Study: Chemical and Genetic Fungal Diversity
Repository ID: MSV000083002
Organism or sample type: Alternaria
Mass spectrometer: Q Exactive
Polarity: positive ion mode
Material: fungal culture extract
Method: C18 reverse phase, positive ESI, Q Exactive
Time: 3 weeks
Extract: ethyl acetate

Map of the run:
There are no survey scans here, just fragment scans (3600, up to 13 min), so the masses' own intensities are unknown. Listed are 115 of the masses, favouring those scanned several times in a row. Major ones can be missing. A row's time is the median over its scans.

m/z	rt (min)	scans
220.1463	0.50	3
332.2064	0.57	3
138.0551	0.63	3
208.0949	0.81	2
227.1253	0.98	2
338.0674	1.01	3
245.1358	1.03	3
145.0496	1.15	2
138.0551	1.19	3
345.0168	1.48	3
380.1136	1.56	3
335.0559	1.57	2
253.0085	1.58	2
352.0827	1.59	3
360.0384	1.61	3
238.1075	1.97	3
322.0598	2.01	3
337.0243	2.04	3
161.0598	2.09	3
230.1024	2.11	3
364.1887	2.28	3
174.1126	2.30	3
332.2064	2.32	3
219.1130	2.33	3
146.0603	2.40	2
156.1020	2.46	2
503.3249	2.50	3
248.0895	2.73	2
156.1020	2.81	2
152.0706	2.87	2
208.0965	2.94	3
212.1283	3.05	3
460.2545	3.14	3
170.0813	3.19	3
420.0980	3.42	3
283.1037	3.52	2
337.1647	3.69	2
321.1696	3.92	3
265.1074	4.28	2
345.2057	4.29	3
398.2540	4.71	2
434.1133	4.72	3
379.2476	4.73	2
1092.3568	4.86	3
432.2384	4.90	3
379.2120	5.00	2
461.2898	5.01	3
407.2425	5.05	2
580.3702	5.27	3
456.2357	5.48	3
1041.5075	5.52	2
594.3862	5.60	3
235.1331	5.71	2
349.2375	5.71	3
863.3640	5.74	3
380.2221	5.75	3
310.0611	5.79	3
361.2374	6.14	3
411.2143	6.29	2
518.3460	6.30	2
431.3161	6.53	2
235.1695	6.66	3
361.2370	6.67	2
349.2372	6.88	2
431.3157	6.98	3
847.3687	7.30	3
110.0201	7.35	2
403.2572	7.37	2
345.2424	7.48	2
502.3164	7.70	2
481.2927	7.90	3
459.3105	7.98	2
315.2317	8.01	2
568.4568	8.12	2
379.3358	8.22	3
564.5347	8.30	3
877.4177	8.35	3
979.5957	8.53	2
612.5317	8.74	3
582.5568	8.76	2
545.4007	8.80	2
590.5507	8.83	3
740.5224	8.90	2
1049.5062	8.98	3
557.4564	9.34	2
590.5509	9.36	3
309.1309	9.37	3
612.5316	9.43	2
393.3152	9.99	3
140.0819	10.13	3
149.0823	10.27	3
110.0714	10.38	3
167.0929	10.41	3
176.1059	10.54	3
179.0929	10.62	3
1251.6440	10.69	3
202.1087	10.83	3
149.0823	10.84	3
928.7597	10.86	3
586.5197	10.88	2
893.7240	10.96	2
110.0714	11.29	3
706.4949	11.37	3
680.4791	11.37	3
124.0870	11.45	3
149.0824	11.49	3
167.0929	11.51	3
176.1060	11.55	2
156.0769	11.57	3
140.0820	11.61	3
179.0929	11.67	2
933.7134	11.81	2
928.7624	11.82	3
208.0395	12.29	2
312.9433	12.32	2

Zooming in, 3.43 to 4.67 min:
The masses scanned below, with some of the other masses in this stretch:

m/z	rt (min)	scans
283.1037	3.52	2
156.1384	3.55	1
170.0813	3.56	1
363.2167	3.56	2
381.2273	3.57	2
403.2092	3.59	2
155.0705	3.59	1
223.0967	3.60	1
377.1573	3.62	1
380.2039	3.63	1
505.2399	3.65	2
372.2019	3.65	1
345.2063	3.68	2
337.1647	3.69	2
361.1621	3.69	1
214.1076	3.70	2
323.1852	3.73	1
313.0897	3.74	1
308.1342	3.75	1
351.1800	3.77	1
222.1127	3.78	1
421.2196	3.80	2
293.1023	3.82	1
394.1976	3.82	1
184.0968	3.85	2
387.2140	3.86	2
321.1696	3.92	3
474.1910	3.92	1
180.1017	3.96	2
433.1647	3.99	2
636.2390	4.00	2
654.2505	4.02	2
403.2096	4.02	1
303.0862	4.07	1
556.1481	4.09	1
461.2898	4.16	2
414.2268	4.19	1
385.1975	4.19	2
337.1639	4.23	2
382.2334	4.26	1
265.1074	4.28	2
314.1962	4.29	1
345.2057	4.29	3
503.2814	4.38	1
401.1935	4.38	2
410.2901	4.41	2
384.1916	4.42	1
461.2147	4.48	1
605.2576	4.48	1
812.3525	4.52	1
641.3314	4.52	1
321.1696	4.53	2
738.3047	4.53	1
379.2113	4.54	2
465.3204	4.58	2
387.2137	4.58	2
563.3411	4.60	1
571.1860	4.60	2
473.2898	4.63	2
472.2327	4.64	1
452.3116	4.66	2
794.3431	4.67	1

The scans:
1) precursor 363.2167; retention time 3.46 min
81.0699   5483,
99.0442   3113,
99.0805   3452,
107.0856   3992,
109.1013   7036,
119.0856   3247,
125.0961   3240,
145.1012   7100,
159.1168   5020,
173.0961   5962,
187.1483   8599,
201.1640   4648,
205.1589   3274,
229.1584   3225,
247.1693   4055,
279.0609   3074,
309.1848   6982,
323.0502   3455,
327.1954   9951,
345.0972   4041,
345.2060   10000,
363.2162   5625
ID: Composition C21H31O5+; not identified further.
Fragment ions:
363.2162 C21H31O5+ (precursor)
345.2060 C21H29O4+ (loss of H2O)
327.1954 C21H27O3+ (loss of 2 H2O)
309.1848 C21H25O2+ (loss of 3 H2O)
247.1693 C16H23O2+ (loss of C5H8O3)
229.1584 C16H21O+ (loss of C5H10O4)
205.1589 C14H21O+ (loss of C7H10O4)
201.1640 C15H21+ (loss of C6H10O5)
187.1483 C14H19+ (loss of C7H12O5)
173.0961 C12H13O+ (loss of C9H18O4)
159.1168 C12H15+
145.1012 C11H13+
125.0961 C8H13O+
119.0856 C9H11+
109.1013 C8H13+
107.0856 C8H11+
99.0805 C6H11O+
99.0442 C5H7O2+
81.0699 C6H9+

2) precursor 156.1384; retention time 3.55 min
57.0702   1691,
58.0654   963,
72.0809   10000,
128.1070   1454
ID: Composition C9H18NO+; not identified further.
Fragment ions:
128.1070 C7H14NO+ (loss of C2H4)
72.0809 C4H10N+ (loss of C5H8O)
58.0654 C3H8N+ (loss of C6H10O)
57.0702 C4H9+ (loss of C5H9NO)

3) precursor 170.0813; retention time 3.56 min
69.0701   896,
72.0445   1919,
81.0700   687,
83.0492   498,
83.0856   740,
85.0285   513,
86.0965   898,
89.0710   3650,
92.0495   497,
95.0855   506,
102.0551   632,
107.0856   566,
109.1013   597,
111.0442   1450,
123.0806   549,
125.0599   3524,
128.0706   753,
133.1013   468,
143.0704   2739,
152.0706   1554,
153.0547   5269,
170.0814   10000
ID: Composition C8H12NO3+; not identified further.
Fragment ions:
170.0814 C8H12NO3+ (precursor)
153.0547 C8H9O3+ (loss of NH3)
152.0706 C8H10NO2+ (loss of H2O)
143.0704 C7H11O3+ (loss of HCN)
128.0706 C6H10NO2+ (loss of C2H2O)
125.0599 C7H9O2+ (loss of CH3NO)
111.0442 C6H7O2+ (loss of C2H5NO)
102.0551 C4H8NO2+ (loss of C4H4O)
95.0855 C7H11+ (loss of CHNO3)
92.0495 C6H6N+ (loss of C2H6O3)
86.0965 C5H12N+ (loss of C3O3)
85.0285 C4H5O2+ (loss of C4H7NO)
83.0856 C6H11+ (loss of C2HNO3)
83.0492 C5H7O+ (loss of C3H5NO2)
81.0700 C6H9+ (loss of C2H3NO3)
72.0445 C3H6NO+ (loss of C5H6O2)
69.0701 C5H9+ (loss of C3H3NO3)

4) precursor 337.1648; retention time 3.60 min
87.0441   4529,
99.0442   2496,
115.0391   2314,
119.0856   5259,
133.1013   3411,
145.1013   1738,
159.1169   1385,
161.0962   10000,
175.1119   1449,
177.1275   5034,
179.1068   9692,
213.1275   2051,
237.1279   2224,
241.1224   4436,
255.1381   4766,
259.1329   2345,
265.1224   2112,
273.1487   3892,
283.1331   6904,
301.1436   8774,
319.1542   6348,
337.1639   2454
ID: Composition C18H25O6+; not identified further.
Fragment ions:
337.1639 C18H25O6+ (precursor)
319.1542 C18H23O5+ (loss of H2O)
301.1436 C18H21O4+ (loss of 2 H2O)
283.1331 C18H19O3+ (loss of 3 H2O)
273.1487 C17H21O3+ (loss of CH2O2 + H2O)
265.1224 C18H17O2+
259.1329 C16H19O3+ (loss of C2H6O3)
255.1381 C17H19O2+
241.1224 C16H17O2+
237.1279 C17H17O+
213.1275 C15H17O+ (loss of C3H8O5)
179.1068 C11H15O2+ (loss of C7H10O4)
177.1275 C12H17O+ (loss of C6H8O5)
175.1119 C12H15O+ (loss of C6H10O5)
161.0962 C11H13O+ (loss of C7H12O5)
159.1169 C12H15+ (loss of C6H10O6)
145.1013 C11H13+ (loss of C7H12O6)
133.1013 C10H13+
119.0856 C9H11+
115.0391 C5H7O3+
99.0442 C5H7O2+
87.0441 C4H7O2+

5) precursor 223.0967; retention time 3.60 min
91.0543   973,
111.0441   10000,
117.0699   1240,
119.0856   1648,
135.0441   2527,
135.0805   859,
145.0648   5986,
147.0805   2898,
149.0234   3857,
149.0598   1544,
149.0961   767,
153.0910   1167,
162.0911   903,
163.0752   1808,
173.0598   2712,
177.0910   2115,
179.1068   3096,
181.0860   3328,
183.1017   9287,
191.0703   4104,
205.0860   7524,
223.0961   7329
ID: Composition C12H15O4+; not identified further.
Fragment ions:
223.0961 C12H15O4+ (precursor)
205.0860 C12H13O3+ (loss of H2O)
191.0703 C11H11O3+ (loss of CH4O)
181.0860 C10H13O3+ (loss of C2H2O)
179.1068 C11H15O2+ (loss of CO2)
177.0910 C11H13O2+ (loss of CH2O2)
173.0598 C11H9O2+
163.0752 C10H11O2+ (loss of C2H4O2)
153.0910 C9H13O2+ (loss of C3H2O2)
149.0961 C10H13O+ (loss of C2H2O3)
149.0598 C9H9O2+ (loss of C3H6O2)
149.0234 C8H5O3+ (loss of C4H10O)
147.0805 C10H11O+ (loss of C2H4O3)
145.0648 C10H9O+ (loss of C2H6O3)
135.0805 C9H11O+ (loss of C3H4O3)
135.0441 C8H7O2+ (loss of C4H8O2)
119.0856 C9H11+ (loss of C3H4O4)
117.0699 C9H9+ (loss of C3H6O4)
111.0441 C6H7O2+ (loss of C6H8O2)
91.0543 C7H7+ (loss of C5H8O4)

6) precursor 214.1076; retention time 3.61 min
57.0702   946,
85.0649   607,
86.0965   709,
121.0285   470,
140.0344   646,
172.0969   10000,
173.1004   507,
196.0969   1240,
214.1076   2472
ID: Ion C10H16NO4+, likely [M+H]+ of C10H15NO4; structure open.
Fragment ions:
214.1076 C10H16NO4+ (precursor)
196.0969 C10H14NO3+ (loss of H2O)
172.0969 C8H14NO3+ (loss of C2H2O)
140.0344 C6H6NO3+ (loss of C4H10O)
121.0285 C7H5O2+
86.0965 C5H12N+ (loss of C5H4O4)
85.0649 C5H9O+ (loss of C5H7NO3)
57.0702 C4H9+ (loss of C6H7NO4)

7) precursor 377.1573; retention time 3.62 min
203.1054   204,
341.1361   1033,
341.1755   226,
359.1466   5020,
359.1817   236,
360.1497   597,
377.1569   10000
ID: Ion C18H26NaO7+, likely [M+Na]+ of C18H26O7; structure open.
Fragment ions:
377.1569 C18H26NaO7+ (precursor)
359.1466 C18H24NaO6+ (loss of H2O)

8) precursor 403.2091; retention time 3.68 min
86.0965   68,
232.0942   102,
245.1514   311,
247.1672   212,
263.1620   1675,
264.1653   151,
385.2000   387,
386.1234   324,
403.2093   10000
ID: Ion C21H32NaO6+, likely [M+Na]+ of C21H32O6; structure open.
Fragment ions:
403.2093 C21H32NaO6+ (precursor)
385.2000 C21H30NaO5+ (loss of H2O)
263.1620 C14H24NaO3+ (loss of C7H8O3)
247.1672 C14H24NaO2+ (loss of C7H8O4)
245.1514 C14H22NaO2+ (loss of C7H10O4)

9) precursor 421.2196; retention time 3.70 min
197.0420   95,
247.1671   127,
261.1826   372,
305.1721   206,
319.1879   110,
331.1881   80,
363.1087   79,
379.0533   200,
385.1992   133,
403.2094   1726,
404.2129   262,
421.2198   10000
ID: Ion C21H34NaO7+, likely [M+Na]+ of C21H34O7; structure open.
Fragment ions:
421.2198 C21H34NaO7+ (precursor)
403.2094 C21H32NaO6+ (loss of H2O)
331.1881 C18H28NaO4+ (loss of C3H6O3)
319.1879 C17H28NaO4+ (loss of C4H6O3)
305.1721 C16H26NaO4+ (loss of C5H8O3)
261.1826 C15H26NaO2+ (loss of C6H8O5)
247.1671 C14H24NaO2+ (loss of C7H10O5)
197.0420 C7H10NaO5+

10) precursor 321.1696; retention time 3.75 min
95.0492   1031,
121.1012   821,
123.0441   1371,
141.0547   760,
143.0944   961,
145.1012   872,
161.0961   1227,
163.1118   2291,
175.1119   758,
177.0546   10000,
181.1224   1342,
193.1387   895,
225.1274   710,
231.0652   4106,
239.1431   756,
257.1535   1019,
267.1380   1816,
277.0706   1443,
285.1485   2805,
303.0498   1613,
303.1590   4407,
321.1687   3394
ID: Ion C18H25O5+, likely [M+H]+ of C18H24O5; structure open.
Fragment ions:
321.1687 C18H25O5+ (precursor)
303.1590 C18H23O4+ (loss of H2O)
285.1485 C18H21O3+ (loss of 2 H2O)
267.1380 C18H19O2+ (loss of 3 H2O)
257.1535 C17H21O2+ (loss of CH2O2 + H2O)
239.1431 C17H19O+
225.1274 C16H17O+
181.1224 C11H17O2+ (loss of C7H8O3)
177.0546 C10H9O3+ (loss of C8H16O2)
175.1119 C12H15O+ (loss of C6H10O4)
163.1118 C11H15O+ (loss of C7H10O4)
161.0961 C11H13O+ (loss of C7H12O4)
145.1012 C11H13+ (loss of C7H12O5)
141.0547 C7H9O3+ (loss of C11H16O2)
123.0441 C7H7O2+ (loss of C11H18O3)
121.1012 C9H13+
95.0492 C6H7O+

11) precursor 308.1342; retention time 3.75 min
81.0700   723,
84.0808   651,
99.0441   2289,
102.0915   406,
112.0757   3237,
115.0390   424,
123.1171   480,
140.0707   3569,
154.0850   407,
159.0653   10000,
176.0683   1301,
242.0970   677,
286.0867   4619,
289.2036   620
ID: Composition C12H22NO8+; not identified further.
Fragment ions:
159.0653 C7H11O4+ (loss of C5H11NO4)
123.1171 C9H15+ (loss of C3H7NO8)
115.0390 C5H7O3+ (loss of C7H15NO5)
99.0441 C5H7O2+
81.0700 C6H9+

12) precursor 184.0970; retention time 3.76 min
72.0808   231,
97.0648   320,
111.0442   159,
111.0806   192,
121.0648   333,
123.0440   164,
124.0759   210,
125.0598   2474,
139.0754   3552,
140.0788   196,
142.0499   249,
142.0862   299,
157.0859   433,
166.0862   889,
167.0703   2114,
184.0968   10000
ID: Ion C9H14NO3+, likely [M+H]+ of C9H13NO3; structure open.
Possible structures for C9H13NO3 [M+H]+ (probability):
3-Aipta, CC(=O)C1=C(O)C(C(C)C)NC1=O (15%)
other (85%)
Fragment ions:
184.0968 C9H14NO3+ (precursor)
167.0703 C9H11O3+ (loss of NH3)
166.0862 C9H12NO2+ (loss of H2O)
157.0859 C8H13O3+ (loss of HCN)
142.0862 C7H12NO2+ (loss of C2H2O)
142.0499 C6H8NO3+ (loss of C3H6)
139.0754 C8H11O2+ (loss of CH3NO)
125.0598 C7H9O2+ (loss of C2H5NO)
124.0759 C7H10NO+ (loss of C2H4O2)
123.0440 C7H7O2+ (loss of C2H7NO)
121.0648 C8H9O+ (loss of CH5NO2)
111.0806 C7H11O+ (loss of C2H3NO2)
111.0442 C6H7O2+ (loss of C3H7NO)
97.0648 C6H9O+ (loss of C3H5NO2)
72.0808 C4H10N+ (loss of C5H4O3)

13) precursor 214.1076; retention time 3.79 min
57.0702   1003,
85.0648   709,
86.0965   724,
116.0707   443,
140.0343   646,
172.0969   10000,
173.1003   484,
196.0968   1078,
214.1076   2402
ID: Composition C10H16NO4+; not identified further.
Fragment ions:
214.1076 C10H16NO4+ (precursor)
196.0968 C10H14NO3+ (loss of H2O)
172.0969 C8H14NO3+ (loss of C2H2O)
140.0343 C6H6NO3+ (loss of C4H10O)
116.0707 C5H10NO2+ (loss of C5H6O2)
86.0965 C5H12N+ (loss of C5H4O4)
85.0648 C5H9O+ (loss of C5H7NO3)
57.0702 C4H9+ (loss of C6H7NO4)

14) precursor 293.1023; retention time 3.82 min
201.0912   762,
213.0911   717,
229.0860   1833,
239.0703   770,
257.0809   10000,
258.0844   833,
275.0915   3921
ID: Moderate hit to Altenuene, COc1cc(O)c2c(c1)C1=CC(O)C(O)CC1(C)OC2=O; C15H16O6 as [M+H]+. The formula is firmer than the structure. Class: Organoheterocyclic compounds > Benzopyrans.
Fragment ions:
275.0915 C15H15O5+ (loss of H2O)
257.0809 C15H13O4+ (loss of 2 H2O)
239.0703 C15H11O3+ (loss of 3 H2O)
229.0860 C14H13O3+ (loss of CH2O2 + H2O)
213.0911 C14H13O2+ (loss of CH4O4)
201.0912 C13H13O2+ (loss of C2H4O4)

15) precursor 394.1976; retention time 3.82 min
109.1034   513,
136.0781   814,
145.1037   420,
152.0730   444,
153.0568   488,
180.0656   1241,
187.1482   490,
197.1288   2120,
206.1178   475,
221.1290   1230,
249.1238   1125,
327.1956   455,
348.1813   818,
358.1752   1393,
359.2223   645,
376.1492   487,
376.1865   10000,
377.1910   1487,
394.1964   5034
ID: Tentative composition C19H28N3O6+.
Fragment ions:
394.1964 C19H28N3O6+ (precursor)
376.1865 C19H26N3O5+ (loss of H2O)
358.1752 C19H24N3O4+ (loss of 2 H2O)
249.1238 C13H17N2O3+ (loss of C6H11NO3)
221.1290 C12H17N2O2+ (loss of C7H11NO4)
206.1178 C12H16NO2+ (loss of C7H12N2O4)
197.1288 C10H17N2O2+ (loss of C9H11NO4)
187.1482 C14H19+
180.0656 C9H10NO3+

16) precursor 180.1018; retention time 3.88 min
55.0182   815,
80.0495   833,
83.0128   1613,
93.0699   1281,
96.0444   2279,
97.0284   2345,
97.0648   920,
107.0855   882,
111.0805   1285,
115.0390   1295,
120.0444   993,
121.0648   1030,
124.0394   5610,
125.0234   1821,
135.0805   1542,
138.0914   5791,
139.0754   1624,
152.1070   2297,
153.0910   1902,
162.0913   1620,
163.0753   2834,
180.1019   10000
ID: Tentative composition C10H14NO2+.
Fragment ions:
180.1019 C10H14NO2+ (precursor)
163.0753 C10H11O2+ (loss of NH3)
162.0913 C10H12NO+ (loss of H2O)
153.0910 C9H13O2+ (loss of HCN)
152.1070 C9H14NO+ (loss of CO)
139.0754 C8H11O2+ (loss of C2H3N)
138.0914 C8H12NO+ (loss of C2H2O)
135.0805 C9H11O+ (loss of CH3NO)
124.0394 C6H6NO2+ (loss of C4H8)
121.0648 C8H9O+ (loss of C2H5NO)
120.0444 C7H6NO+ (loss of C3H8O)
111.0805 C7H11O+ (loss of C3H3NO)
107.0855 C8H11+ (loss of C2H3NO2)
97.0648 C6H9O+ (loss of C4H5NO)
97.0284 C5H5O2+ (loss of C5H9N)
96.0444 C5H6NO+ (loss of C5H8O)
93.0699 C7H9+ (loss of C3H5NO2)
83.0128 C4H3O2+ (loss of C6H11N)
80.0495 C5H6N+ (loss of C5H8O2)
55.0182 C3H3O+ (loss of C7H11NO)

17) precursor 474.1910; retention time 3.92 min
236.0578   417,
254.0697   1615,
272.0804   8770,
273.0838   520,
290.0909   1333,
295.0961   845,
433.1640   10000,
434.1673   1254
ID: Candidate ion formulas, none certain: C20H32N3O8S+, score 0.12.

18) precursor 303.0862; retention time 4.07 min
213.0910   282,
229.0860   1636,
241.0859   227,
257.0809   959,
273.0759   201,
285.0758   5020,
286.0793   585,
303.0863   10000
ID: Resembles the [M+H]+ spectrum of (R)Semivioxanthin (COc1cc(O)c2c(O)c3c(cc2c1)CC(C)OC3=O, m/z 275.0914); the precursor differs by +CO. (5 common, 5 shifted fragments) Likely C16H14O6, observed as [M+H]+. The formula is firmer than the structure.
Fragment ions:
303.0863 C16H15O6+ (precursor)
285.0758 C16H13O5+ (loss of H2O)
257.0809 C15H13O4+ (loss of CH2O2)
229.0860 C14H13O3+ (loss of C2H2O3)

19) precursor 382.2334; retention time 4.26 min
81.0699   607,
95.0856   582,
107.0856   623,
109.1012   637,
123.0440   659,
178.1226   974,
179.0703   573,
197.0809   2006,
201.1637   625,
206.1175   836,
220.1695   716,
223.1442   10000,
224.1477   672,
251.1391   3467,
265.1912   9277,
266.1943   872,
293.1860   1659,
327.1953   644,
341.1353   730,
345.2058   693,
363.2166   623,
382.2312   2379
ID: Formula C19H31N3O5 ([M+H]+), rings plus double bonds: 6. No structure assigned.
Fragment ions:
382.2312 C19H32N3O5+ (precursor)
293.1860 C16H25N2O3+ (loss of C3H7NO2)
265.1912 C15H25N2O2+ (loss of C4H7NO3)
251.1391 C13H19N2O3+ (loss of C6H13NO2)
223.1442 C12H19N2O2+ (loss of C7H13NO3)
220.1695 C14H22NO+ (loss of C5H10N2O4)
206.1175 C12H16NO2+ (loss of C7H16N2O3)
201.1637 C15H21+ (loss of C4H11N3O5)
197.0809 C10H13O4+ (loss of C9H19N3O)
179.0703 C10H11O3+
178.1226 C11H16NO+
123.0440 C7H7O2+
109.1012 C8H13+
107.0856 C8H11+
95.0856 C7H11+
81.0699 C6H9+

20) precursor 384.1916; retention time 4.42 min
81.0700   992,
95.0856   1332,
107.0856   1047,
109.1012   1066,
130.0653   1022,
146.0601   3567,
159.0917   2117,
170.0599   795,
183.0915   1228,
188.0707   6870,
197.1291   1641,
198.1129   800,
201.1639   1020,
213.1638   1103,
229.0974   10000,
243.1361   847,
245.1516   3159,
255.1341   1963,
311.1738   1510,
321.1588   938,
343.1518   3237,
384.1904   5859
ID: Ion C21H26N3O4+, likely [M+H]+ of C21H25N3O4; structure open.
Fragment ions:
384.1904 C21H26N3O4+ (precursor)
343.1518 C18H21N3O4+•
321.1588 C20H21N2O2+ (loss of CH5NO2)
255.1341 C12H19N2O4+ (loss of C9H7N)
245.1516 C14H19N3O+•
229.0974 C13H13N2O2+ (loss of C8H13NO2)
213.1638 C16H21+ (loss of C5H5N3O4)
201.1639 C15H21+ (loss of C6H5N3O4)
198.1129 C10H16NO3+ (loss of C11H10N2O)
197.1291 C10H17N2O2+ (loss of C11H9NO2)
188.0707 C11H10NO2+ (loss of C10H16N2O2)
183.0915 C12H11N2+
170.0599 C11H8NO+
159.0917 C10H11N2+
146.0601 C9H8NO+
130.0653 C9H8N+
109.1012 C8H13+
107.0856 C8H11+
95.0856 C7H11+
81.0700 C6H9+

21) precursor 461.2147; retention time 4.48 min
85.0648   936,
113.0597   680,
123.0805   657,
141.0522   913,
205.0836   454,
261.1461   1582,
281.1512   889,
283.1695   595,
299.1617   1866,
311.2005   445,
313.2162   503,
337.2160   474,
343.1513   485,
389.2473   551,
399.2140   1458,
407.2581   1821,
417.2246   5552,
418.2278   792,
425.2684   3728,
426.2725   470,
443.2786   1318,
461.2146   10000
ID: Ion C23H34NaO8+, likely [M+Na]+ of C23H34O8; structure open.
Possible structures for C23H34O8 [M+Na]+ (probability):
Ascospiroketal B, CC(CC=CC=CC1CCC2(CC3OC(=O)C(C)(CO)C3O2)O1)OC(=O)C(C)C(C)O (9%)
Ascospiroketal A, CC(CC=CC=CC1CCC2(CC3OCC(C)(C(=O)O)C3O2)O1)OC(=O)C(C)C(C)O (7%)
other (84%)
Fragment ions:
461.2146 C23H34NaO8+ (precursor)
417.2246 C22H34NaO6+ (loss of CO2)
399.2140 C22H32NaO5+ (loss of CH2O3)
343.1513 C18H24NaO5+ (loss of C5H10O3)
313.2162 C21H29O2+ (loss of C2H5NaO6)
311.2005 C21H27O2+
299.1617 C17H24NaO3+ (loss of C6H10O5)
283.1695 C19H23O2+
281.1512 C17H22NaO2+ (loss of C6H12O6)
261.1461 C14H22NaO3+
205.0836 C10H14NaO3+
141.0522 C5H10NaO3+
123.0805 C8H11O+
113.0597 C6H9O2+
85.0648 C5H9O+

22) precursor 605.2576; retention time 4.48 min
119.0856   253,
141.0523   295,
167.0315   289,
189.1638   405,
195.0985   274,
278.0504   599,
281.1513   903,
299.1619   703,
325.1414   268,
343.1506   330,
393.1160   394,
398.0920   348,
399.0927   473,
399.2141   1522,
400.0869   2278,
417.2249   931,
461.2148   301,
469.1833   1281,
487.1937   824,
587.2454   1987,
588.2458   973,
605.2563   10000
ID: Ion C29H42NaO12+, likely [M+Na]+ of C29H42O12; structure open.
Fragment ions:
605.2563 C29H42NaO12+ (precursor)
587.2454 C29H40NaO11+ (loss of H2O)
487.1937 C24H32NaO9+ (loss of C5H10O3)
469.1833 C24H30NaO8+ (loss of C5H12O4)
461.2148 C23H34NaO8+ (loss of C6H8O4)
417.2249 C22H34NaO6+ (loss of C7H8O6)
399.2141 C22H32NaO5+
399.0927 C17H19O11+
393.1160 C17H22NaO9+
343.1506 C18H24NaO5+
325.1414 C18H22NaO4+
299.1619 C17H24NaO3+
281.1513 C17H22NaO2+
195.0985 C9H16NaO3+
189.1638 C14H21+
167.0315 C6H8NaO4+
141.0523 C5H10NaO3+
119.0856 C9H11+

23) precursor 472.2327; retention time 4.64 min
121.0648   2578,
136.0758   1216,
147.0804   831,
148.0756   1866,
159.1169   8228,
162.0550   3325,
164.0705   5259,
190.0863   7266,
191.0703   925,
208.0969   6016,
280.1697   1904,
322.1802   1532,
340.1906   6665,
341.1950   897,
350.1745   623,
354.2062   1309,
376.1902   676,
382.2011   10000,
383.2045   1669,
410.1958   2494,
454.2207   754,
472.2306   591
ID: Composition C26H34NO7+; not identified further.
Fragment ions:
472.2306 C26H34NO7+ (precursor)
410.1958 C24H28NO5+ (loss of C2H6O2)
382.2011 C23H28NO4+ (loss of C3H6O3)
376.1902 C24H26NO3+
354.2062 C22H28NO3+ (loss of C4H6O4)
350.1745 C22H24NO3+ (loss of C4H10O4)
340.1906 C21H26NO3+ (loss of C5H8O4)
322.1802 C21H24NO2+ (loss of C5H10O5)
280.1697 C19H22NO+ (loss of C7H12O6)
208.0969 C11H14NO3+
191.0703 C11H11O3+
190.0863 C11H12NO2+
164.0705 C9H10NO2+
162.0550 C9H8NO2+
159.1169 C12H15+
148.0756 C9H10NO+
147.0804 C10H11O+
136.0758 C8H10NO+
121.0648 C8H9O+

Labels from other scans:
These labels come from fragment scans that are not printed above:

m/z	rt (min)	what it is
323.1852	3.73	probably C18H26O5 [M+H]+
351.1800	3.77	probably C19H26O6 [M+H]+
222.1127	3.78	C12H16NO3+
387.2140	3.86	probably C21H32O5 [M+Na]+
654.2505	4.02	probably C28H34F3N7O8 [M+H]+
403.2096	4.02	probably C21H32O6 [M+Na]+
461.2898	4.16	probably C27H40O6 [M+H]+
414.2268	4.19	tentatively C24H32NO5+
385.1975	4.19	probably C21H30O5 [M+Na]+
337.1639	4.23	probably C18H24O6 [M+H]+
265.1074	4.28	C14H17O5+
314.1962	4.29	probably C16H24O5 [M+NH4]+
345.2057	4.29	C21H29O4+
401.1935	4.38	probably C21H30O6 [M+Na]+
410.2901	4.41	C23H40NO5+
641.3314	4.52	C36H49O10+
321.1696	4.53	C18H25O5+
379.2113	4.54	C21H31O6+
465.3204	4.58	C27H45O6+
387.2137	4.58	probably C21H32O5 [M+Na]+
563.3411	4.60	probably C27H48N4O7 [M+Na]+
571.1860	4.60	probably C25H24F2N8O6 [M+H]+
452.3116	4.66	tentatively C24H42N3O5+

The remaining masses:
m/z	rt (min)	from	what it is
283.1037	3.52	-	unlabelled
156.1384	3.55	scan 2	C9H18NO+
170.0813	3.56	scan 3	C8H12NO3+
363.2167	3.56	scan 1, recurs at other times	C21H31O5+ (perhaps background, or a peak's tail)
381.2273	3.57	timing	probably [M+H]+ of the molecule that gives 403.2092 (C21H32O6)
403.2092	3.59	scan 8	probably C21H32O6 [M+Na]+
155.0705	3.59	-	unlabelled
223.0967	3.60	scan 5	C12H15O4+
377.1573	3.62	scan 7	probably C18H26O7 [M+Na]+
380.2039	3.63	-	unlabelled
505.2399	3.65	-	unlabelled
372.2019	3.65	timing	probably [M+NH4]+ of the molecule that gives 377.1573 (C18H26O7)
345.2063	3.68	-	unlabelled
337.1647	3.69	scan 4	C18H25O6+
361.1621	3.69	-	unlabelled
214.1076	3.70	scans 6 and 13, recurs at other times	probably C10H15NO4 [M+H]+ (perhaps background, or a peak's tail)
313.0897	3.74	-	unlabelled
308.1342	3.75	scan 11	C12H22NO8+
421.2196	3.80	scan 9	probably C21H34O7 [M+Na]+
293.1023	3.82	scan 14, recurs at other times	tentatively Altenuene or an isomer, C15H16O6 [M+H]+ (perhaps background, or a peak's tail)
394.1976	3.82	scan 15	tentatively C19H28N3O6+
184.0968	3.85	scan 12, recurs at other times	probably C9H13NO3 [M+H]+ (perhaps background, or a peak's tail)
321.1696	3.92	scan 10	probably C18H24O5 [M+H]+
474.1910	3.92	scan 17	unlabelled
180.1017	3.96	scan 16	tentatively C10H14NO2+
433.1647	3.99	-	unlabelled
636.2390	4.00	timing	probably [M+H-H2O]+ of the molecule that gives 654.2505 (C28H34F3N7O8)
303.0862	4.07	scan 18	probably C16H14O6 [M+H]+
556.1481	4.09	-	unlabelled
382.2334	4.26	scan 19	probably C19H31N3O5 [M+H]+
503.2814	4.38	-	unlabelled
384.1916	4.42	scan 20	probably C21H25N3O4 [M+H]+
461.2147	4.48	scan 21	probably C23H34O8 [M+Na]+
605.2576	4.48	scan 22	probably C29H42O12 [M+Na]+
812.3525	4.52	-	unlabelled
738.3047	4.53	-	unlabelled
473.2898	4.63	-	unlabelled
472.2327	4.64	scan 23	C26H34NO7+
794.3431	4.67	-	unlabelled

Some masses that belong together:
- At 3.59 min, 2 masses probably come from one molecule, C21H32O6: 403.2092 [M+Na]+ and 381.2273 [M+H]+.
- At 3.62 min, 2 masses probably come from one molecule, C18H26O7: 377.1573 [M+Na]+ and 372.2019 [M+NH4]+.
- At 4.02 min, 2 masses probably come from one molecule, C28H34F3N7O8: 654.2505 [M+H]+ and 636.2390 [M+H-H2O]+.